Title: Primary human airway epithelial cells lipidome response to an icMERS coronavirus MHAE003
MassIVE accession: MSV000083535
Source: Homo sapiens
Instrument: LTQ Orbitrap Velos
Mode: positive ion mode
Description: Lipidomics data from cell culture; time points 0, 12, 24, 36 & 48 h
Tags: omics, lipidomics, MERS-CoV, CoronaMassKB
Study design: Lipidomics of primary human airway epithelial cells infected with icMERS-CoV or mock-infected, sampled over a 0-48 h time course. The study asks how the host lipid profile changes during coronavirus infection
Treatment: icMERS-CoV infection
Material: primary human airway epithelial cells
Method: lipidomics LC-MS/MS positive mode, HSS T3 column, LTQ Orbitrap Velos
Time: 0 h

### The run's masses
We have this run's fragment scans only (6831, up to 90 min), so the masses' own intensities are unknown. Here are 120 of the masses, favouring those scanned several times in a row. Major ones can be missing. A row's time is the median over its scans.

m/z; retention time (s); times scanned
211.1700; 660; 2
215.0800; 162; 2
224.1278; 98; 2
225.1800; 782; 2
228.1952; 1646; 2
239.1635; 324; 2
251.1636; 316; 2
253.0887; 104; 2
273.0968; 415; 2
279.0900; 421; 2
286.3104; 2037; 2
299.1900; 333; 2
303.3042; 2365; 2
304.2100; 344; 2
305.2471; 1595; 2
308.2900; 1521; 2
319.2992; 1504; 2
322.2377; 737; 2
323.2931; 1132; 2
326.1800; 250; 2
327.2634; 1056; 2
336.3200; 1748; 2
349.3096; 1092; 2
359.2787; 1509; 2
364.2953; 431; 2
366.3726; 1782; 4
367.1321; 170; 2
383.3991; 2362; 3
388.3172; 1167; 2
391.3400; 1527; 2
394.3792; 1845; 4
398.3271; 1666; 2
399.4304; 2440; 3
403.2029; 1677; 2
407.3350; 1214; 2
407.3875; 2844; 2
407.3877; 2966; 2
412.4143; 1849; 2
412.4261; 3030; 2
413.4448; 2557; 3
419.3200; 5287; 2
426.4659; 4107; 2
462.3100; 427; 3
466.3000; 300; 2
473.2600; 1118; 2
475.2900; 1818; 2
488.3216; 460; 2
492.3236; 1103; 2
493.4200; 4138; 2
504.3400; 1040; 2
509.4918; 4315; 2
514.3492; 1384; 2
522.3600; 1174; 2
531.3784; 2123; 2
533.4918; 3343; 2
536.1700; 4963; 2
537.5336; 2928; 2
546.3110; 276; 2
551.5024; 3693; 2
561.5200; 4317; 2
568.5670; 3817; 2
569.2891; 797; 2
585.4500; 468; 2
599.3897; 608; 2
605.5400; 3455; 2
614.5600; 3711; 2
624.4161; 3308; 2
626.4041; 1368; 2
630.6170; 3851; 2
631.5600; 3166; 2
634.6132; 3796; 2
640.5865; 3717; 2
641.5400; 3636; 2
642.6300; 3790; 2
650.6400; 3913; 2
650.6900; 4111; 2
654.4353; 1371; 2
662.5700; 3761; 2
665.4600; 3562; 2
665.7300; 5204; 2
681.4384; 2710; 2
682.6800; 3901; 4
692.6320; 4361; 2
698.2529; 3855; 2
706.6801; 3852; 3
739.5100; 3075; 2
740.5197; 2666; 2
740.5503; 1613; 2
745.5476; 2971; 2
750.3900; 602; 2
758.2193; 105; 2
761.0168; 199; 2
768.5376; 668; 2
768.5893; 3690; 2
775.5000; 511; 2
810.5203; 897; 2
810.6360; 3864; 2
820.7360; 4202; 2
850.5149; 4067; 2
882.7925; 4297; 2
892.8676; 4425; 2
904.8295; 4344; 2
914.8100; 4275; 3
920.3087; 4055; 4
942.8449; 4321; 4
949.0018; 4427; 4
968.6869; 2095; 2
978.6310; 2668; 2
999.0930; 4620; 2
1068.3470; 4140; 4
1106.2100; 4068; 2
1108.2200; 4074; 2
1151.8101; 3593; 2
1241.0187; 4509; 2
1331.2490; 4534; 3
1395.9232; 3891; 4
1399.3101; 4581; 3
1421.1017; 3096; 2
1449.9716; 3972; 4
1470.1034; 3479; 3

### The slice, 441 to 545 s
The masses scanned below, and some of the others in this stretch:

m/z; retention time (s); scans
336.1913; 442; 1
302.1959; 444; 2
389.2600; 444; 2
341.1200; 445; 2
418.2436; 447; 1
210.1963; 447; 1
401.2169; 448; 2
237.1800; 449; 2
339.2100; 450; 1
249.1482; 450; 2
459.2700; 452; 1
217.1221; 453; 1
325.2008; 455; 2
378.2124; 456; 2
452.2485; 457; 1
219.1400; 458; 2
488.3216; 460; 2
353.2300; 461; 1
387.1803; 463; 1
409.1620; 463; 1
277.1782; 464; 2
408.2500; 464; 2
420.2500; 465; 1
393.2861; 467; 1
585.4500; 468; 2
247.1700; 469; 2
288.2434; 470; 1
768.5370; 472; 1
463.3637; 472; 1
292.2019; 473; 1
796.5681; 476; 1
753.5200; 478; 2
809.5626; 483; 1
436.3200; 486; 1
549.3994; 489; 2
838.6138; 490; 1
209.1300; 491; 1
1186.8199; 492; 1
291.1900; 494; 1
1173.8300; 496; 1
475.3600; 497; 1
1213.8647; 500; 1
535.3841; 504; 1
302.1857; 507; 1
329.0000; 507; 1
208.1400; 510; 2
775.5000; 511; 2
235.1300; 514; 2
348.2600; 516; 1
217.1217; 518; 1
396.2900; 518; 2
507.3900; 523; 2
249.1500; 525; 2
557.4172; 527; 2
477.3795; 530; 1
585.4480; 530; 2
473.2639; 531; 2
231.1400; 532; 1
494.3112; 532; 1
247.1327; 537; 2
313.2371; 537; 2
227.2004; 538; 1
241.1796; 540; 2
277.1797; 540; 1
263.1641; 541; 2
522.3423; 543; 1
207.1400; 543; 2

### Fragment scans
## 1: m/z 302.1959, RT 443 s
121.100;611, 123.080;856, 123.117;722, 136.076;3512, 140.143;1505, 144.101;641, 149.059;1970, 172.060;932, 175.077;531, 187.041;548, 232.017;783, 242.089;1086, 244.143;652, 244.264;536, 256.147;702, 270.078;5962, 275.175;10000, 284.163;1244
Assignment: Losses from the precursor: C6H10O5 to 140.143. By mass alone: 140.143 C9H18N+, 123.117 C9H15+.

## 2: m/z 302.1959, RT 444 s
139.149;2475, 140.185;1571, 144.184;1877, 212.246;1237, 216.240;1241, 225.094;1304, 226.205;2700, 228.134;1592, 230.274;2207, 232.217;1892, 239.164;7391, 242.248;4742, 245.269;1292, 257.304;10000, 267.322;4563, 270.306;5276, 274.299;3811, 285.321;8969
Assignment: Best ion formula, uncertain: C15H28NO5+.

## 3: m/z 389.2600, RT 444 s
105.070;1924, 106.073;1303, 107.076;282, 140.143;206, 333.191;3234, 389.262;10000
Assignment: By mass alone: 140.143 C9H18N+, 105.070 C8H9+.

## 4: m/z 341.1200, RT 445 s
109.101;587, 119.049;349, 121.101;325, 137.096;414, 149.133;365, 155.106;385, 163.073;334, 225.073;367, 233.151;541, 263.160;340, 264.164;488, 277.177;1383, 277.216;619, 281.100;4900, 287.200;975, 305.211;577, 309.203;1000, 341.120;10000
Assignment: Likely Acetyltriethyl citrate, CCOC(=O)CC(CC(=O)OCC)(OC(C)=O)C(=O)OCC or a close isomer (C14H22O8, [M+Na]+).
Assigned peaks: 109.101 = C8H13+ | 119.049 = C8H7O+ | 121.101 = C9H13+ | 137.096 = C9H13O+ | 149.133 = C11H17+ | 155.106 = C9H15O2+ | 163.073 = C8H12NaO2+ | 225.073 = C9H14NaO5+ | 281.100 = C12H18NaO6+ | 341.120 = precursor
Structure candidates for C14H22O8 [M+Na]+, most likely first: Acetyltriethyl citrate, CCOC(=O)CC(CC(=O)OCC)(OC(C)=O)C(=O)OCC (0.37) | none of these (0.63)

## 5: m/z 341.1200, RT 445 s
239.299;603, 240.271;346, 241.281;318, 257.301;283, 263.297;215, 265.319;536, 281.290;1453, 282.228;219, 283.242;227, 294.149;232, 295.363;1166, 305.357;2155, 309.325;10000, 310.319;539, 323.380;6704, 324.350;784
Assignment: Ion formula C14H22NaO8+; adduct and structure open. A better scan would help confirm this. Much of the strong signal is not assigned to this ion.

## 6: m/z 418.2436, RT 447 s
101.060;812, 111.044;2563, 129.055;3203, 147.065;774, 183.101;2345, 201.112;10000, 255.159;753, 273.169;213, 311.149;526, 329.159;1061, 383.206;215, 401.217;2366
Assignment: Level 3: C20H32O8 | [M+NH4]+ | (AA-BD)2 cylic or isomer | O=C1CCCCC(=O)OCCCCOC(=O)CCCCC(=O)OCCCCO1.
Assigned peaks: 101.060 = C5H9O2+ | 111.044 = C6H7O2+ | 129.055 = C6H9O3+ | 147.065 = C6H11O4+ | 183.101 = C10H15O3+ | 201.112 = C10H17O4+ | 255.159 = C14H23O4+ | 401.217 = C20H33O8+

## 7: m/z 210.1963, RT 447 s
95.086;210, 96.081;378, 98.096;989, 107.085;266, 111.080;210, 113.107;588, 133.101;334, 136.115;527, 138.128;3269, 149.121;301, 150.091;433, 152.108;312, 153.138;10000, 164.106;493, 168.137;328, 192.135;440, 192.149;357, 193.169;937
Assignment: C12H24N3+; most likely C12H23N3 as [M+H]+. No structure assigned.
Assigned peaks: 98.096 = C6H12N+ | 113.107 = C6H13N2+ | 138.128 = C9H16N+ | 153.138 = C9H17N2+ | 193.169 = C12H21N2+

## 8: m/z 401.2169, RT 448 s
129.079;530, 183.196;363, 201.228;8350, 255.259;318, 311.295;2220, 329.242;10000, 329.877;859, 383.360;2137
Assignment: Appears at about the same time as scan 6, and the two masses fit one molecule, C20H32O8, as [M+NH4]+ there and [M+H]+ here. The ion is then C20H33O8+.

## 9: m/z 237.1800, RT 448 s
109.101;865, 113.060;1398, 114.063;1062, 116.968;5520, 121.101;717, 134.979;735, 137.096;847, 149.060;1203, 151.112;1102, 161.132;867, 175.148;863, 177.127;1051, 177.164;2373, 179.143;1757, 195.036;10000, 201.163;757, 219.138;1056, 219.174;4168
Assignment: Not annotated.

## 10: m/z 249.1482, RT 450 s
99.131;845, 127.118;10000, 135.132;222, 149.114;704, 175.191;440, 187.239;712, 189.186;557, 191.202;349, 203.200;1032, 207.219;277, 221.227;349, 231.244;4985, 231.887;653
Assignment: Ion formula C15H21O3+; adduct and structure open. A better scan would help confirm this. Much of the strong signal is not assigned to this ion.

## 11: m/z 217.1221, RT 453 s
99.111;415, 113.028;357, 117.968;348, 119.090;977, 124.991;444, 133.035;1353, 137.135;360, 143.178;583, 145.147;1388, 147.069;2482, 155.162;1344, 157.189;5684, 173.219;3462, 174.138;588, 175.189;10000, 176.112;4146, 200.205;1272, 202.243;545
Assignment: Ion formula C14H17O2+; adduct and structure open. A better scan would help confirm this. Much of the strong signal is not assigned to this ion.

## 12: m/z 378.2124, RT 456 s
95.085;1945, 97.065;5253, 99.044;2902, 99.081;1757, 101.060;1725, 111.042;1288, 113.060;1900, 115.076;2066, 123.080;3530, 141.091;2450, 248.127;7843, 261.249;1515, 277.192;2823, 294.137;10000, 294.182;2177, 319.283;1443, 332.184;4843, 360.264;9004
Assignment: By mass alone: 141.091 C8H13O2+, 115.076 C6H11O2+, 113.060 C6H9O2+, 101.060 C5H9O2+, 99.081 C6H11O+, 99.044 C5H7O2+, 97.065 C6H9O+, 95.085 C7H11+.

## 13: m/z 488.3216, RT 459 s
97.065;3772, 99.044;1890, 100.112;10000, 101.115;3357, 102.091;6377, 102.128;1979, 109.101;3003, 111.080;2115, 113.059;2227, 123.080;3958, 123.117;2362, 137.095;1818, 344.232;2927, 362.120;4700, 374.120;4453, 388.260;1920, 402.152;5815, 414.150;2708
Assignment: By mass alone: 123.117 C9H15+, 111.080 C7H11O+, 109.101 C8H13+, 102.128 C6H16N+, 102.091 C5H12NO+, 100.112 C6H14N+, 99.044 C5H7O2+, 97.065 C6H9O+.

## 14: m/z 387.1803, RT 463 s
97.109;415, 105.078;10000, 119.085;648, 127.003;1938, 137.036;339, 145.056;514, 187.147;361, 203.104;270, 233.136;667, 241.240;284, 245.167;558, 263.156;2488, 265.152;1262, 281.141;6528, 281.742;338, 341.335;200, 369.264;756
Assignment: By mass alone: 127.003 C5H3O4+, 119.085 C9H11+.

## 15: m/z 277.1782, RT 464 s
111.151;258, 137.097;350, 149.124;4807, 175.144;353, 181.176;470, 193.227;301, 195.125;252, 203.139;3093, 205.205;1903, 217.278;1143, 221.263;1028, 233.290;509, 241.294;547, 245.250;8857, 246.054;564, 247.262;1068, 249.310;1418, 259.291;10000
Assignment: Best ion formula, uncertain: C17H25O3+. Possibly formed in the source. Much of the strong signal is not assigned to this ion.

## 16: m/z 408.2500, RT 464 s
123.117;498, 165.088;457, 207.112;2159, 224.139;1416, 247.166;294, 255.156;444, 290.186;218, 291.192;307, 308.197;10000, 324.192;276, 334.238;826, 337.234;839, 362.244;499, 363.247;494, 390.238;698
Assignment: Ranked ion formulas (unconfirmed): C21H34N3O5+ 0.17.

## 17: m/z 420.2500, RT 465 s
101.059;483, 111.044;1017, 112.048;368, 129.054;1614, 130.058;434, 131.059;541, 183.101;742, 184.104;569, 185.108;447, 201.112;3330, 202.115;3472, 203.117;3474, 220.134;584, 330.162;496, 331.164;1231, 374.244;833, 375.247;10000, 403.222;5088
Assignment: By mass alone: 129.054 C6H9O3+, 111.044 C6H7O2+.

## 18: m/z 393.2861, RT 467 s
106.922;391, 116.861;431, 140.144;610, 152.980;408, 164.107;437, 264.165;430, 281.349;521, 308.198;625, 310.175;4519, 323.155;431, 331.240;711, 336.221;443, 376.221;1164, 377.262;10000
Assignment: Best ion formula, uncertain: C21H37N4O3+. A better scan would help confirm this. Much of the strong signal is not assigned to this ion.

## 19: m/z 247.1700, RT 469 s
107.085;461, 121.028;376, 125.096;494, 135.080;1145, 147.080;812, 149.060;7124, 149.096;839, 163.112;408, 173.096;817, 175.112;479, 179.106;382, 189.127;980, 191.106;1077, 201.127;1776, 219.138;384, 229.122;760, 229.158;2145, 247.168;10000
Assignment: Ion formula C16H23O2+; adduct and structure open.
Assigned peaks: 107.085 = C8H11+ | 121.028 = C7H5O2+ | 125.096 = C8H13O+ | 135.080 = C9H11O+ | 147.080 = C10H11O+ | 149.060 = C9H9O2+ | 149.096 = C10H13O+ | 163.112 = C11H15O+ | 173.096 = C12H13O+ | 175.112 = C12H15O+ | 179.106 = C11H15O2+ | 189.127 = C13H17O+ | 191.106 = C12H15O2+ | 201.127 = C14H17O+ | 219.138 = C14H19O2+ | 229.158 = C16H21O+ | 247.168 = precursor

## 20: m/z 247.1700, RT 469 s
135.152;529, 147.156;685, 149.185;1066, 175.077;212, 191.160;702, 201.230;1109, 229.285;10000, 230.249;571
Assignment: Ion formula C16H23O2+; adduct and structure open. A better scan would help confirm this. Much of the strong signal is not assigned to this ion.

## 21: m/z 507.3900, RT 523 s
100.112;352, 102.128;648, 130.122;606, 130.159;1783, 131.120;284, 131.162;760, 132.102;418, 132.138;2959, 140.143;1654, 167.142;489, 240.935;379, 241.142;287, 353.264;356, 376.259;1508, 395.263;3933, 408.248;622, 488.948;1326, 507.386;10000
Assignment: By mass alone: 140.143 C9H18N+, 132.138 C7H18NO+, 130.159 C8H20N+, 102.128 C6H16N+, 100.112 C6H14N+.

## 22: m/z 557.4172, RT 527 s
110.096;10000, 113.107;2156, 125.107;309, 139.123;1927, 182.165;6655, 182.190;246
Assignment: By mass alone: 139.123 C8H15N2+, 113.107 C6H13N2+, 110.096 C7H12N+.

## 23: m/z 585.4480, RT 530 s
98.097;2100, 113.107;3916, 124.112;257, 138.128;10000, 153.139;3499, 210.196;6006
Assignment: By mass alone: 153.139 C9H17N2+, 138.128 C9H16N+, 113.107 C6H13N2+, 98.097 C6H12N+.

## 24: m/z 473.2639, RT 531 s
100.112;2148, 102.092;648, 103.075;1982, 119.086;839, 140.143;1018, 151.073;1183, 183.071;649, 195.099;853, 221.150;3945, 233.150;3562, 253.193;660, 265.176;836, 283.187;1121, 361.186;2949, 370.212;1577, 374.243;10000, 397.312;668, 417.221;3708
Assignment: By mass alone: 140.143 C9H18N+, 119.086 C9H11+, 103.075 C5H11O2+, 100.112 C6H14N+.

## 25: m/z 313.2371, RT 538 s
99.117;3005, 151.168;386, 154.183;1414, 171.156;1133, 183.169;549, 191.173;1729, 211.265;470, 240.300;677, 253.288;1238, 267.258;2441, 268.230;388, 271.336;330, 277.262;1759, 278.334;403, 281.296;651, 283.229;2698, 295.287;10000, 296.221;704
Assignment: Losses from the precursor: HCl to 277.262. By mass alone: 99.117 C7H15+.

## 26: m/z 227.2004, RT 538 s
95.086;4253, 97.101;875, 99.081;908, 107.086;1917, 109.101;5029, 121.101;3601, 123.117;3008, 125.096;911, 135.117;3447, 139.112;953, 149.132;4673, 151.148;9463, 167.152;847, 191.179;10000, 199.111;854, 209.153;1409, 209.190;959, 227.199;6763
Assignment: Ion formula C14H27O2+; adduct and structure open.
Assigned peaks: 95.086 = C7H11+ | 97.101 = C7H13+ | 99.081 = C6H11O+ | 107.086 = C8H11+ | 109.101 = C8H13+ | 121.101 = C9H13+ | 123.117 = C9H15+ | 125.096 = C8H13O+ | 139.112 = C9H15O+ | 149.132 = C11H17+ | 151.148 = C11H19+ | 191.179 = C14H23+ | 209.190 = C14H25O+ | 227.199 = precursor

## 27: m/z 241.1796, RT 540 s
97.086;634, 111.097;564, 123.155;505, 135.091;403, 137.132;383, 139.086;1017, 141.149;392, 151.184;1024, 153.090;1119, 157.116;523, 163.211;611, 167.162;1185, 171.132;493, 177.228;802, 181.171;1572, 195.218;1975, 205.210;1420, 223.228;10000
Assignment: Ion formula C14H25O3+; adduct and structure open. A better scan would help confirm this. Much of the strong signal is not assigned to this ion.

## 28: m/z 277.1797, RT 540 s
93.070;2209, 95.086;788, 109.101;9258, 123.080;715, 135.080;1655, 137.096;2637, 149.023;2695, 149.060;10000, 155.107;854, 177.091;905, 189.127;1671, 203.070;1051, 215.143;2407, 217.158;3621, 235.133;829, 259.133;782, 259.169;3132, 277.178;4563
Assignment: Ion formula C17H25O3+; adduct and structure open.
Assigned peaks: 93.070 = C7H9+ | 95.086 = C7H11+ | 109.101 = C8H13+ | 123.080 = C8H11O+ | 135.080 = C9H11O+ | 137.096 = C9H13O+ | 149.023 = C8H5O3+ | 149.060 = C9H9O2+ | 155.107 = C9H15O2+ | 177.091 = C11H13O2+ | 189.127 = C13H17O+ | 215.143 = C15H19O+ | 217.158 = C15H21O+ | 235.133 = C14H19O3+ | 259.169 = C17H23O2+ | 277.178 = precursor

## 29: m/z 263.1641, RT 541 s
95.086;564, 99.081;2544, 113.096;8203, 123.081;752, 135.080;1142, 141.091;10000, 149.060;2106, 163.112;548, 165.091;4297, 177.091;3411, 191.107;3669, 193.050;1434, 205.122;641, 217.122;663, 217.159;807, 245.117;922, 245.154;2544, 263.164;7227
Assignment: C16H23O3+; most likely C16H22O3 as [M+H]+. No structure assigned.
Assigned peaks: 95.086 = C7H11+ | 99.081 = C6H11O+ | 113.096 = C7H13O+ | 123.081 = C8H11O+ | 135.080 = C9H11O+ | 141.091 = C8H13O2+ | 149.060 = C9H9O2+ | 163.112 = C11H15O+ | 165.091 = C10H13O2+ | 177.091 = C11H13O2+ | 191.107 = C12H15O2+ | 205.122 = C13H17O2+ | 217.122 = C14H17O2+ | 217.159 = C15H21O+ | 245.154 = C16H21O2+ | 263.164 = precursor

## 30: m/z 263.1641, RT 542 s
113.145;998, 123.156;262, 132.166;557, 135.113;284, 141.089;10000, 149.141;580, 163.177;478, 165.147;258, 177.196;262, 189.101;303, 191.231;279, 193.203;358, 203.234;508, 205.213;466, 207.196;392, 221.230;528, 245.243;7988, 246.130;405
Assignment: Ion formula C16H23O3+; adduct and structure open. A better scan would help confirm this. Much of the strong signal is not assigned to this ion.

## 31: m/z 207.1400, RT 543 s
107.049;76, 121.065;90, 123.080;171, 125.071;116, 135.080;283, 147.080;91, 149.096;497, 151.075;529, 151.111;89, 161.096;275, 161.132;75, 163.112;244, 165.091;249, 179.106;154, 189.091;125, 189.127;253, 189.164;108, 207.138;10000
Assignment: C13H19O2+; most likely C13H18O2 as [M+H]+. No structure assigned.
Assigned peaks: 107.049 = C7H7O+ | 121.065 = C8H9O+ | 123.080 = C8H11O+ | 135.080 = C9H11O+ | 147.080 = C10H11O+ | 149.096 = C10H13O+ | 151.075 = C9H11O2+ | 151.111 = C10H15O+ | 161.096 = C11H13O+ | 161.132 = C12H17+ | 163.112 = C11H15O+ | 165.091 = C10H13O2+ | 179.106 = C11H15O2+ | 189.127 = C13H17O+ | 207.138 = precursor

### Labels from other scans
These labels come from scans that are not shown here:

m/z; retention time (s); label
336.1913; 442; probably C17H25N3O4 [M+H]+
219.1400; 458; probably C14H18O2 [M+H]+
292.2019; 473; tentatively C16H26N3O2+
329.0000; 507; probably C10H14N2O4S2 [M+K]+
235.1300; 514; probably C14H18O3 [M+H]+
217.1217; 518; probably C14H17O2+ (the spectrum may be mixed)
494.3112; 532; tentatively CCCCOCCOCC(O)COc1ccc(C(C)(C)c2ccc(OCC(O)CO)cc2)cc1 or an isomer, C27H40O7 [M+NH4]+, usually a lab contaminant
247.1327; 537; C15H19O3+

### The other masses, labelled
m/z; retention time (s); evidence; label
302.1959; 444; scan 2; tentatively C15H28NO5+
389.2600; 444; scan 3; unlabelled
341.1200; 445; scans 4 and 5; likely Acetyltriethyl citrate or an isomer, C14H22O8 [M+Na]+, usually a lab contaminant
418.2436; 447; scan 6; tentatively (AA-BD)2 cylic or an isomer, C20H32O8 [M+NH4]+, usually a lab contaminant
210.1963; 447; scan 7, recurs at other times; probably C12H23N3 [M+H]+ (perhaps background, or a peak's tail)
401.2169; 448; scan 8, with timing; probably [M+H]+ of the molecule that gives 418.2436 (tentatively (AA-BD)2 cylic or an isomer), usually a lab contaminant
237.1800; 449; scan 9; unlabelled
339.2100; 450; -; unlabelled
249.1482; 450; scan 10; probably C15H21O3+ (the spectrum may be mixed)
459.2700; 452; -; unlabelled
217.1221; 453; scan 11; probably C14H17O2+ (the spectrum may be mixed)
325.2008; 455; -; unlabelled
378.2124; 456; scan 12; unlabelled
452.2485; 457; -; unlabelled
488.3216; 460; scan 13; unlabelled
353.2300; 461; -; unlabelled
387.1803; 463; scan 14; unlabelled
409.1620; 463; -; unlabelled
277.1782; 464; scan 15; tentatively C17H25O3+ (the spectrum may be mixed)
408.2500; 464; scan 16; unlabelled
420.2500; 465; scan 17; unlabelled
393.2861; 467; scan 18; tentatively C21H37N4O3+ (the spectrum may be mixed)
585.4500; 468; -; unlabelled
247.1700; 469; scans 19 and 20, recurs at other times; C16H23O2+ (perhaps background, or a peak's tail)
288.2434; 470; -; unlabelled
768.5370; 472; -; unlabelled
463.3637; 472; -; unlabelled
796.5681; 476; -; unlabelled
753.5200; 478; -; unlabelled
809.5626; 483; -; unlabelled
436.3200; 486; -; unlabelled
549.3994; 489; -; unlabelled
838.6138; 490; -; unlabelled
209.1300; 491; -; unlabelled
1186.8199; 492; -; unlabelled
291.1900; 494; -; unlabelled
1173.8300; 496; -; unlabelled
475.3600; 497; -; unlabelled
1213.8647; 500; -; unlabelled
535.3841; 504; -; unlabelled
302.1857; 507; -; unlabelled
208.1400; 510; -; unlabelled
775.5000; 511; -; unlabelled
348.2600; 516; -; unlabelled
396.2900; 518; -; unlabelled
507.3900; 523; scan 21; unlabelled
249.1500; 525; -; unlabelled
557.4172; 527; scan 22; unlabelled
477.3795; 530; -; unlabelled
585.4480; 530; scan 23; unlabelled
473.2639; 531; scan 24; unlabelled
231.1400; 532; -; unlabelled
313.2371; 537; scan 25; unlabelled
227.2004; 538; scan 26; C14H27O2+
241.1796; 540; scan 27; probably C14H25O3+ (the spectrum may be mixed)
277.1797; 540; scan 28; C17H25O3+
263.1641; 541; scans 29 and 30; probably C16H22O3 [M+H]+
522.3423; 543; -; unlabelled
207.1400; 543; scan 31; probably C13H18O2 [M+H]+

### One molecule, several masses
- At 447 s, 2 masses probably come from one molecule, tentatively (AA-BD)2 cylic or an isomer (C20H32O8), usually a lab contaminant: 418.2436 [M+NH4]+ and 401.2169 [M+H]+.